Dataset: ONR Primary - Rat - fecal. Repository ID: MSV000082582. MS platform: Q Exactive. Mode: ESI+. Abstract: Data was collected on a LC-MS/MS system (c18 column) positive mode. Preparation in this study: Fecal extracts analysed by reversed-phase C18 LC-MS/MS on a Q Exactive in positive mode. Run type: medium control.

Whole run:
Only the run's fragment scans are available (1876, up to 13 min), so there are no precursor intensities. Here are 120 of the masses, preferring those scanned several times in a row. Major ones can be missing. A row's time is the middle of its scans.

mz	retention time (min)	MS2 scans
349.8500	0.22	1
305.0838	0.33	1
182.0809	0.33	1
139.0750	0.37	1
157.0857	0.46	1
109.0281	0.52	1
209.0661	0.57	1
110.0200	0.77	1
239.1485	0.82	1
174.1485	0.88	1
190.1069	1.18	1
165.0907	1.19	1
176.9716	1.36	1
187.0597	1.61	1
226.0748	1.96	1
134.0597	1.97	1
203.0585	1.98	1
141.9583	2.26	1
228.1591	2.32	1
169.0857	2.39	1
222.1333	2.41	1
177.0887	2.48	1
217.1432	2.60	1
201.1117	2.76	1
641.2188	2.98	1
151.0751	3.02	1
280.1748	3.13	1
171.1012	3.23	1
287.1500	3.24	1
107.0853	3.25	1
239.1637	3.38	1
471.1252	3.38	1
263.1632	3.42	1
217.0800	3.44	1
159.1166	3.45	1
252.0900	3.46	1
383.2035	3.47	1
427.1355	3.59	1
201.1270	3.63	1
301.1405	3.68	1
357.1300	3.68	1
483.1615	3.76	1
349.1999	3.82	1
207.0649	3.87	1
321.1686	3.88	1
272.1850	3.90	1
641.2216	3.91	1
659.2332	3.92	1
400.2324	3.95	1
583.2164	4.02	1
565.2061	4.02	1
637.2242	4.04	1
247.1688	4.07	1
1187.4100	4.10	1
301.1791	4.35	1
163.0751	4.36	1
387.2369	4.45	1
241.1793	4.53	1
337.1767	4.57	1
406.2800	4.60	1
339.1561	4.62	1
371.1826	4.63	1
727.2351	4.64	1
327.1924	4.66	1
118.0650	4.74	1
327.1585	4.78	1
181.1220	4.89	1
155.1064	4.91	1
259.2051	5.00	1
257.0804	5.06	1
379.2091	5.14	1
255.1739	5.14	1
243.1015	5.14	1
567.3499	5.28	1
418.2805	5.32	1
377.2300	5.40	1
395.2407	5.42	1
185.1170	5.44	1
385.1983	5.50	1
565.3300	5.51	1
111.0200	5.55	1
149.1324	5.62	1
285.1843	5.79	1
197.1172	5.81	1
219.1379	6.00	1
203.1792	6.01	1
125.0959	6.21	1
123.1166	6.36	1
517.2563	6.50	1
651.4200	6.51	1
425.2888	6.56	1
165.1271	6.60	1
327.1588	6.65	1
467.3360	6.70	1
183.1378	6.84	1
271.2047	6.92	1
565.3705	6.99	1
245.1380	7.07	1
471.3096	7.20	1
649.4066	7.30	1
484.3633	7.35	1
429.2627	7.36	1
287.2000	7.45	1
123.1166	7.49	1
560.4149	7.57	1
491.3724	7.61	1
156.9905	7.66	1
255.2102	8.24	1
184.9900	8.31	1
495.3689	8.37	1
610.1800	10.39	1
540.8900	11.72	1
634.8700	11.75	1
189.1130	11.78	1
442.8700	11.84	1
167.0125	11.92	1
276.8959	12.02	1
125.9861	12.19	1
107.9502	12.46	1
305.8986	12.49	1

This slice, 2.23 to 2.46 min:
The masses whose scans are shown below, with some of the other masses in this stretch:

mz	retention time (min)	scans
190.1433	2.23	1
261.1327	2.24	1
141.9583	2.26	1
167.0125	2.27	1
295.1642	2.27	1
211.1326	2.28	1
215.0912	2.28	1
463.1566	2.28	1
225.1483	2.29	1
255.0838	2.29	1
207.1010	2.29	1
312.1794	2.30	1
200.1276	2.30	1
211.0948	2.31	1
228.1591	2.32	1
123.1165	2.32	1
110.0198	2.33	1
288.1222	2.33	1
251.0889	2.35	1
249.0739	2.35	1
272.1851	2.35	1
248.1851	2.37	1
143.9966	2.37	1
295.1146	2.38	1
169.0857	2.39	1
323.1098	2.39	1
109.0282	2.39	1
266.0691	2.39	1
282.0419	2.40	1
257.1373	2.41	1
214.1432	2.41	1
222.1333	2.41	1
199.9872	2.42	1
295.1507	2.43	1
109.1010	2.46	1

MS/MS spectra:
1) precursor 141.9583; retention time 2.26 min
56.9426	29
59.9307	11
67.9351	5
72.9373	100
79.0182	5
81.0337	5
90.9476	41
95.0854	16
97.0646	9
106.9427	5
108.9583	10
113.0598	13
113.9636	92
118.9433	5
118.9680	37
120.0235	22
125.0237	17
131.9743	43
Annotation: Reads as inorganic or metal-containing ion. (p = 0.80)

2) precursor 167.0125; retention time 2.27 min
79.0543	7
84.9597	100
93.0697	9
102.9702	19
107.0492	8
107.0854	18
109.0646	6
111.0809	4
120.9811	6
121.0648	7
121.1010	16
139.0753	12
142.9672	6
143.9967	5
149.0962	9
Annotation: Reads as inorganic or metal-containing ion. This scan alone may not settle the call. (p = 0.78)

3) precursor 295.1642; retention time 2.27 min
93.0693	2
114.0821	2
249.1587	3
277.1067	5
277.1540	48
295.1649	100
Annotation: C15H23N2O4+; most likely C15H22N2O4 as [M+H]+. No structure assigned. (p = 0.73).
Annotated peaks:
93.0693 C7H9+
249.1587 C14H21N2O2+ loss of CH2O2
277.1540 C15H21N2O3+ loss of H2O
295.1649 precursor
Possible structures for C15H22N2O4 [M+H]+ (probability):
O=C1CCCN2CCCC(O)(C2=O)C2CCCC(=O)N2C1: 0.14
O=C1CCCN2CCCC(O)(CN3C(=O)CCCC13)C2=O: 0.06
O=C1C=CC(O)C2C3CCC[N+]4([O-])CCCC(O)(CN12)C34: 0.03
none of these: 0.77

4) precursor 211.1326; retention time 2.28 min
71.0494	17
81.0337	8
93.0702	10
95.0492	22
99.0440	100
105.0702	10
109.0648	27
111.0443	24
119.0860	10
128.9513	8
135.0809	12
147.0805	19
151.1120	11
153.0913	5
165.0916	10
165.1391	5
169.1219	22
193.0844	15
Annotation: The ion is C12H19O3+. (p = 1.00).
Annotated peaks:
71.0494 C4H7O+ loss of C8H12O2
81.0337 C5H5O+ loss of C7H14O2
93.0702 C7H9+ loss of C5H10O3
95.0492 C6H7O+ loss of C6H12O2
99.0440 C5H7O2+ loss of C7H12O
105.0702 C8H9+ loss of C4H10O3
109.0648 C7H9O+ loss of C5H10O2
111.0443 C6H7O2+ loss of C6H12O
119.0860 C9H11+ loss of C3H8O3
135.0809 C9H11O+ loss of C3H8O2
147.0805 C10H11O+
151.1120 C10H15O+ loss of C2H4O2
153.0913 C9H13O2+ loss of C3H6O
165.0916 C10H13O2+ loss of C2H6O
169.1219 C10H17O2+ loss of C2H2O

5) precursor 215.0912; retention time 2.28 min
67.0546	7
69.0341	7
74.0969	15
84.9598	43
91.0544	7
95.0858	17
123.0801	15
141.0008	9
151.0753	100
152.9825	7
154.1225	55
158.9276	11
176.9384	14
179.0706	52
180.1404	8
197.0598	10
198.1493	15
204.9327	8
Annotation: Ion formula probably C10H15O5+. (p = 0.61).
Annotated peaks:
67.0546 C5H7+ loss of C5H8O5
69.0341 C4H5O+ loss of C6H10O4
91.0544 C7H7+ loss of C3H8O5
95.0858 C7H11+ loss of C3H4O5
123.0801 C8H11O+ loss of C2H4O4
151.0753 C9H11O2+ loss of CH2O2 + H2O
179.0706 C10H11O3+ loss of 2 H2O

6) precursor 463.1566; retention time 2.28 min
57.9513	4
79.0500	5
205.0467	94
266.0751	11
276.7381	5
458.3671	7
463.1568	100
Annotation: Ion formula probably C21H28NaO10+. (p = 0.73).
Annotated peaks:
205.0467 C9H10NaO4+
266.0751 C11H15NaO6+•
463.1568 precursor

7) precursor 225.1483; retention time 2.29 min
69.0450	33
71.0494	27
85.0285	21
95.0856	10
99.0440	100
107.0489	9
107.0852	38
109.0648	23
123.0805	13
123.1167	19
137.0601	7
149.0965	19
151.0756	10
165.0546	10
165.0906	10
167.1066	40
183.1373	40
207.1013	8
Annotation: C13H21O3+; most likely C13H20O3 as [M+H]+. No structure assigned. (p = 0.80).
Annotated peaks:
71.0494 C4H7O+ loss of C9H14O2
85.0285 C4H5O2+ loss of C9H16O
95.0856 C7H11+ loss of C6H10O3
99.0440 C5H7O2+ loss of C8H14O
107.0489 C7H7O+ loss of C6H14O2
107.0852 C8H11+ loss of C5H10O3
109.0648 C7H9O+ loss of C6H12O2
123.0805 C8H11O+ loss of C5H10O2
123.1167 C9H15+ loss of C4H6O3
137.0601 C8H9O2+ loss of C5H12O
149.0965 C10H13O+ loss of C3H8O2
151.0756 C9H11O2+ loss of C4H10O
165.0906 C10H13O2+ loss of C3H8O
167.1066 C10H15O2+ loss of C3H6O
183.1373 C11H19O2+ loss of C2H2O

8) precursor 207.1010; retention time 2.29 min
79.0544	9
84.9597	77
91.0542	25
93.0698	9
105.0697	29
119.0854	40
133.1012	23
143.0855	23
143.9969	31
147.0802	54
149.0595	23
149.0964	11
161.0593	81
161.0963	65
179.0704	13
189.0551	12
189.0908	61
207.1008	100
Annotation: The ion is C12H15O3+. (p = 1.00).
Annotated peaks:
79.0544 C6H7+ loss of C6H8O3
91.0542 C7H7+ loss of C5H8O3
93.0698 C7H9+ loss of C5H6O3
105.0697 C8H9+ loss of C4H6O3
119.0854 C9H11+ loss of C3H4O3
133.1012 C10H13+ loss of C2H2O3
143.0855 C11H11+ loss of CH2O2 + H2O
147.0802 C10H11O+ loss of C2H4O2
149.0595 C9H9O2+ loss of C3H6O
149.0964 C10H13O+ loss of C2H2O2
161.0593 C10H9O2+ loss of C2H6O
161.0963 C11H13O+ loss of CH2O2
179.0704 C10H11O3+ loss of C2H4
189.0908 C12H13O2+ loss of H2O
207.1008 precursor

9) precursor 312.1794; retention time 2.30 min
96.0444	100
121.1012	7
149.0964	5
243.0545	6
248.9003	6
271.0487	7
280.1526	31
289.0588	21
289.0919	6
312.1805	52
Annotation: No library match. No formula scored well. Losses from the precursor: CH4O to 280.1526. Low-mass fragments fit 121.1012 C9H13+, 96.0444 C5H6NO+.

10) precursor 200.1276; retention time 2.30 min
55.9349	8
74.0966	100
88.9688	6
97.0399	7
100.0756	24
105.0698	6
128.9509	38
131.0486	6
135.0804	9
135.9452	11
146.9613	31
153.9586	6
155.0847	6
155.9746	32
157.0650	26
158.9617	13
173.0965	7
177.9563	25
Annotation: C10H18NO3+; most likely C10H17NO3 as [M+H]+. No structure assigned. Some main peaks are unassigned, so the spectrum may be mixed.

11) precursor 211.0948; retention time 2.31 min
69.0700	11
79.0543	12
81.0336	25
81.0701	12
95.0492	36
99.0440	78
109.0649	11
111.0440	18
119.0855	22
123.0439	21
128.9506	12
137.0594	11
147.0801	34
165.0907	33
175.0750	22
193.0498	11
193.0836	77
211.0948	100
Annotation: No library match. No formula scored well. Losses from the precursor: H2O to 193.0836, 2 H2O to 175.0750, CH2O2 to 165.0907, CH2O2 + H2O to 147.0801. Low-mass fragments fit 123.0439 C7H7O2+, 119.0855 C9H11+, 111.0440 C6H7O2+, 109.0649 C7H9O+, 99.0440 C5H7O2+, 95.0492 C6H7O+, 81.0701 C6H9+, 81.0336 C5H5O+, 79.0543 C6H7+, 69.0700 C5H9+.

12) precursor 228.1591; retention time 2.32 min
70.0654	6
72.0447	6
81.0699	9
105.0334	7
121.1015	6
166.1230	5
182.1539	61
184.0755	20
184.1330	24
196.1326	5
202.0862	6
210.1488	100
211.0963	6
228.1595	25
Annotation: The ion is C12H22NO3+. (p = 0.98).
Annotated peaks:
70.0654 C4H8N+ loss of C8H14O3
72.0447 C3H6NO+ loss of C9H16O2
81.0699 C6H9+ loss of C6H13NO3
105.0334 C7H5O+
121.1015 C9H13+ loss of C3H9NO3
166.1230 C10H16NO+ loss of C2H6O2
182.1539 C11H20NO+ loss of CH2O2
184.1330 C10H18NO2+ loss of C2H4O
196.1326 C11H18NO2+ loss of CH4O
210.1488 C12H20NO2+ loss of H2O
228.1595 precursor

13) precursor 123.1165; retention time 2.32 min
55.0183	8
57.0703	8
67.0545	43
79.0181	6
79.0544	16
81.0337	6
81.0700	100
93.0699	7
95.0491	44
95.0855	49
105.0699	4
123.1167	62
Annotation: The ion is C9H15+. (p = 1.00).
Annotated peaks:
57.0703 C4H9+ loss of C5H6
67.0545 C5H7+ loss of C4H8
79.0544 C6H7+ loss of C3H8
81.0700 C6H9+ loss of C3H6
93.0699 C7H9+ loss of C2H6
95.0855 C7H11+ loss of C2H4
123.1167 precursor

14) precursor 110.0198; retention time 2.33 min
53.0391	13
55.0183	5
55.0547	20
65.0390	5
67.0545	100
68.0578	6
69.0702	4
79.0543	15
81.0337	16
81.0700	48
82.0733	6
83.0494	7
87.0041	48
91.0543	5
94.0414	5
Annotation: Reads as inorganic or metal-containing ion. This scan alone may not settle the call. (p = 0.90)

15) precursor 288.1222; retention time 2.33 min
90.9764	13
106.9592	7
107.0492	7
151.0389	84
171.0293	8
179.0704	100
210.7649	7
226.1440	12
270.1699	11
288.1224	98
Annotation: Ion formula probably C16H18NO4+. (p = 0.72).
Annotated peaks:
107.0492 C7H7O+ loss of C9H11NO3
151.0389 C8H7O3+ loss of C8H11NO
179.0704 C10H11O3+ loss of C6H7NO
288.1224 precursor

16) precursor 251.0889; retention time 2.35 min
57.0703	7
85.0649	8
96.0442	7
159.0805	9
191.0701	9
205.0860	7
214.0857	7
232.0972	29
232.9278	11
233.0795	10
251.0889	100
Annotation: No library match. No formula scored well. Losses from the precursor: H2O to 233.0795. Low-mass fragments fit 96.0442 C5H6NO+, 85.0649 C5H9O+, 57.0703 C4H9+.

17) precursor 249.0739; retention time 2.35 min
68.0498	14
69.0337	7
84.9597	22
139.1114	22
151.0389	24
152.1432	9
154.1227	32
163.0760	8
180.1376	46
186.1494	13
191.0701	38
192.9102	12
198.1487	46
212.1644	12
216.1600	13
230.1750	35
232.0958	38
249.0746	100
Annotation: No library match. No formula scored well. Low-mass fragments fit 69.0337 C4H5O+, 68.0498 C4H6N+.

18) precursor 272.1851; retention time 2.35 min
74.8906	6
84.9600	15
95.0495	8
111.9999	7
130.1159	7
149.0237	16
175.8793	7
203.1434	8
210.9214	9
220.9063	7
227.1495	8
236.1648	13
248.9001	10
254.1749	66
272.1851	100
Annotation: The ion is C14H26NO4+. (p = 0.93).
Annotated peaks:
95.0495 C6H7O+ loss of C8H19NO3
236.1648 C14H22NO2+ loss of 2 H2O
254.1749 C14H24NO3+ loss of H2O
272.1851 precursor

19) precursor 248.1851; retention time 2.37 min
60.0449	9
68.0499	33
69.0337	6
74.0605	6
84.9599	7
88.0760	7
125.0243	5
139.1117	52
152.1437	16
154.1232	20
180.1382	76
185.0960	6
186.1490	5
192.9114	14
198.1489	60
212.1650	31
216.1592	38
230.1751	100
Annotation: C12H26NO4+; most likely C12H25NO4 as [M+H]+. No structure assigned. (p = 0.98).
Annotated peaks:
60.0449 C2H6NO+ loss of C10H20O3
68.0499 C4H6N+
69.0337 C4H5O+
74.0605 C3H8NO+ loss of C9H18O3
88.0760 C4H10NO+ loss of C8H16O3
139.1117 C9H15O+
152.1437 C10H18N+
154.1232 C9H16NO+
180.1382 C11H18NO+
186.1490 C10H20NO2+ loss of C2H6O2
198.1489 C11H20NO2+
212.1650 C12H22NO2+ loss of 2 H2O
216.1592 C11H22NO3+ loss of CH4O
230.1751 C12H24NO3+ loss of H2O

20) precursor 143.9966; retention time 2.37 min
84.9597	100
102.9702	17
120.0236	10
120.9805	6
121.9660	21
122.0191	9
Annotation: Reads as inorganic or metal-containing ion. (p = 0.80)

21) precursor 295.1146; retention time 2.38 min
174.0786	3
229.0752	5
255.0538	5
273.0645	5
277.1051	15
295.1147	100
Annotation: Ion formula probably C13H20NaO6+.

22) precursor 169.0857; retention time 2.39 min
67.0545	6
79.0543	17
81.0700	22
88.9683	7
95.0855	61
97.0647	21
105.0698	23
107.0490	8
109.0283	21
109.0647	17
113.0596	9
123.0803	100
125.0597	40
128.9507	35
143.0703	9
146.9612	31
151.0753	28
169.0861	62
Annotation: The ion is C9H13O3+. (p = 0.99).
Annotated peaks:
67.0545 C5H7+ loss of C4H6O3
79.0543 C6H7+ loss of C3H6O3
81.0700 C6H9+ loss of C3H4O3
95.0855 C7H11+ loss of C2H2O3
97.0647 C6H9O+ loss of C3H4O2
105.0698 C8H9+ loss of CH2O2 + H2O
107.0490 C7H7O+ loss of C2H6O2
109.0283 C6H5O2+ loss of C3H8O
109.0647 C7H9O+ loss of C2H4O2
113.0596 C6H9O2+ loss of C3H4O
123.0803 C8H11O+ loss of CH2O2
125.0597 C7H9O2+ loss of C2H4O
143.0703 C7H11O3+ loss of C2H2
151.0753 C9H11O2+ loss of H2O
169.0861 precursor

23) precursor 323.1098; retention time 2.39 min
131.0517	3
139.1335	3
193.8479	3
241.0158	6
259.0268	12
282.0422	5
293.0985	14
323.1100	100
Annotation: Ion formula probably C14H20NaO7+. This scan alone may not settle the call.

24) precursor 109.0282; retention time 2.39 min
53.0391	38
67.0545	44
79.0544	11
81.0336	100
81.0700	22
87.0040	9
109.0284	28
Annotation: Tentatively 5-Hydroxymethyl-2-furancarboxaldehyde, O=Cc1ccc(CO)o1 or a related isomer (C6H6O3, [M+H-H2O]+). (p = 0.53).
Annotated peaks:
53.0391 C4H5+ loss of C2O2
81.0336 C5H5O+ loss of CO
109.0284 precursor
Possible structures (probability):
5-Hydroxymethyl-2-furancarboxaldehyde, O=Cc1ccc(CO)o1 as [M+H-H2O]+: 0.43
1,4-benzoquinone, O=C1C=CC(=O)C=C1 as [M+H]+: 0.04
none of these: 0.53

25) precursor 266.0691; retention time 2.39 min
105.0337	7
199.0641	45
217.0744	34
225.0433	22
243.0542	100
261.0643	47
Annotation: Reads as metal adduct ion. (p = 0.73)

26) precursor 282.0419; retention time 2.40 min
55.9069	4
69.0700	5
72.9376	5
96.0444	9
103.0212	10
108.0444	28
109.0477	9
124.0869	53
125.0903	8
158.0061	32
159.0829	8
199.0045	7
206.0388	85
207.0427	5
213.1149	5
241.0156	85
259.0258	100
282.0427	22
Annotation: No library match. No formula scored well. Low-mass fragments fit 108.0444 C6H6NO+, 96.0444 C5H6NO+.

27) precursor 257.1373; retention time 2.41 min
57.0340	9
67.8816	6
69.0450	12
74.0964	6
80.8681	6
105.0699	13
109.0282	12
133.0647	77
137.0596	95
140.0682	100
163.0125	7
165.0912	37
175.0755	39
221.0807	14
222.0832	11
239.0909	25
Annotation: C13H21O5+; most likely C13H20O5 as [M+H]+. No structure assigned. This scan alone may not settle the call. (p = 0.72).
Annotated peaks:
57.0340 C3H5O+
105.0699 C8H9+ loss of C5H12O5
109.0282 C6H5O2+ loss of C7H16O3
133.0647 C9H9O+
137.0596 C8H9O2+ loss of C5H12O3
165.0912 C10H13O2+ loss of C3H8O3
175.0755 C11H11O2+
Possible structures for C13H20O5 [M+H]+ (probability):
2-[4-(3-Hydroxypropyl)-2-methoxyphenoxy]-1,3-propanediol, COc1cc(CCCO)ccc1OC(CO)CO: 0.45
none of these: 0.55

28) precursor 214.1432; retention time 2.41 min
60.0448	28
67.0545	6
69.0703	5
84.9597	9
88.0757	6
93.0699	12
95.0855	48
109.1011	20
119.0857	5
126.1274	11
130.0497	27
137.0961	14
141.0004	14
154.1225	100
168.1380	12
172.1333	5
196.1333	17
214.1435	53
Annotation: The ion is C11H20NO3+. (p = 1.00). Likely class: Carboxylic acids and derivatives.
Annotated peaks:
60.0448 C2H6NO+ loss of C9H14O2
67.0545 C5H7+ loss of C6H13NO3
69.0703 C5H9+ loss of C6H11NO3
88.0757 C4H10NO+ loss of C7H10O2
93.0699 C7H9+ loss of C4H11NO3
95.0855 C7H11+ loss of C4H9NO3
109.1011 C8H13+ loss of C3H7NO3
119.0857 C9H11+
126.1274 C8H16N+ loss of C3H4O3
130.0497 C5H8NO3+ loss of C6H12
137.0961 C9H13O+ loss of C2H7NO2
154.1225 C9H16NO+ loss of C2H4O2
168.1380 C10H18NO+ loss of CH2O2
172.1333 C9H18NO2+ loss of C2H2O
196.1333 C11H18NO2+ loss of H2O
214.1435 precursor

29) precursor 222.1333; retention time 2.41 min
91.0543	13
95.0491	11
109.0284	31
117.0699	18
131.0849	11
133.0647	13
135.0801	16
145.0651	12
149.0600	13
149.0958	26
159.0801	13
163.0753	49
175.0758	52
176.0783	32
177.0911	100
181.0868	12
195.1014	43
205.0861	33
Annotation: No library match. No formula scored well.

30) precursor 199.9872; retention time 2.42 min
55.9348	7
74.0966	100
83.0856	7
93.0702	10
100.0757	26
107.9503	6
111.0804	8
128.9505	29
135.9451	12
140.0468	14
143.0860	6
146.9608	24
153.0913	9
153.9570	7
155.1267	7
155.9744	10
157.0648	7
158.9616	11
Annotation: Reads as inorganic or metal-containing ion. (p = 0.80)

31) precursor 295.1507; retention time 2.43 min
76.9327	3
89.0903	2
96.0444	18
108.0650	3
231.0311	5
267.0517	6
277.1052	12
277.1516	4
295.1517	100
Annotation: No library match. No formula scored well. Low-mass fragments fit 108.0650 C3H10NO3+.

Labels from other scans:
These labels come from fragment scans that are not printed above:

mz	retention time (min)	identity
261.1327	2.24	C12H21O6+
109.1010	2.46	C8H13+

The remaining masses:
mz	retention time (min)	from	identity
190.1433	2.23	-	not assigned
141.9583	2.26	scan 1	probably an inorganic or metal-containing ion
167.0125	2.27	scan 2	probably an inorganic or metal-containing ion
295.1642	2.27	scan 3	probably C15H22N2O4 [M+H]+
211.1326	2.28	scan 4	C12H19O3+
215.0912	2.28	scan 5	tentatively C10H15O5+
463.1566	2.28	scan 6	tentatively C21H28NaO10+
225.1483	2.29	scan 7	probably C13H20O3 [M+H]+
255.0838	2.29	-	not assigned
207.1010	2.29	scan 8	C12H15O3+
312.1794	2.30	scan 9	not assigned
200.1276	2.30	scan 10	probably C10H17NO3 [M+H]+ (the spectrum may be mixed)
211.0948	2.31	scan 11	not assigned
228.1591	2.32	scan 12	C12H22NO3+
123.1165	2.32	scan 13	C9H15+
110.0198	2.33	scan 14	probably an inorganic or metal-containing ion
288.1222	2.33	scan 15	tentatively C16H18NO4+
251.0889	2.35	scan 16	not assigned
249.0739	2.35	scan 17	not assigned
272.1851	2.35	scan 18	C14H26NO4+
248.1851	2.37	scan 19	probably C12H25NO4 [M+H]+
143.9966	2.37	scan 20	probably an inorganic or metal-containing ion
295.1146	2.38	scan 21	tentatively C13H20NaO6+
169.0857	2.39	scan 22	C9H13O3+
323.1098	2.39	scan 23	tentatively C14H20NaO7+
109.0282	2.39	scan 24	tentatively 5-Hydroxymethyl-2-furancarboxaldehyde or an isomer, C6H6O3 [M+H-H2O]+
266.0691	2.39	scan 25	probably a metal adduct ion
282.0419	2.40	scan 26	not assigned
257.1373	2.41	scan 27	probably C13H20O5 [M+H]+
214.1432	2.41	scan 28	C11H20NO3+
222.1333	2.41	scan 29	not assigned
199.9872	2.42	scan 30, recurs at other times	probably an inorganic or metal-containing ion (perhaps background, or a peak's tail)
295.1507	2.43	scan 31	not assigned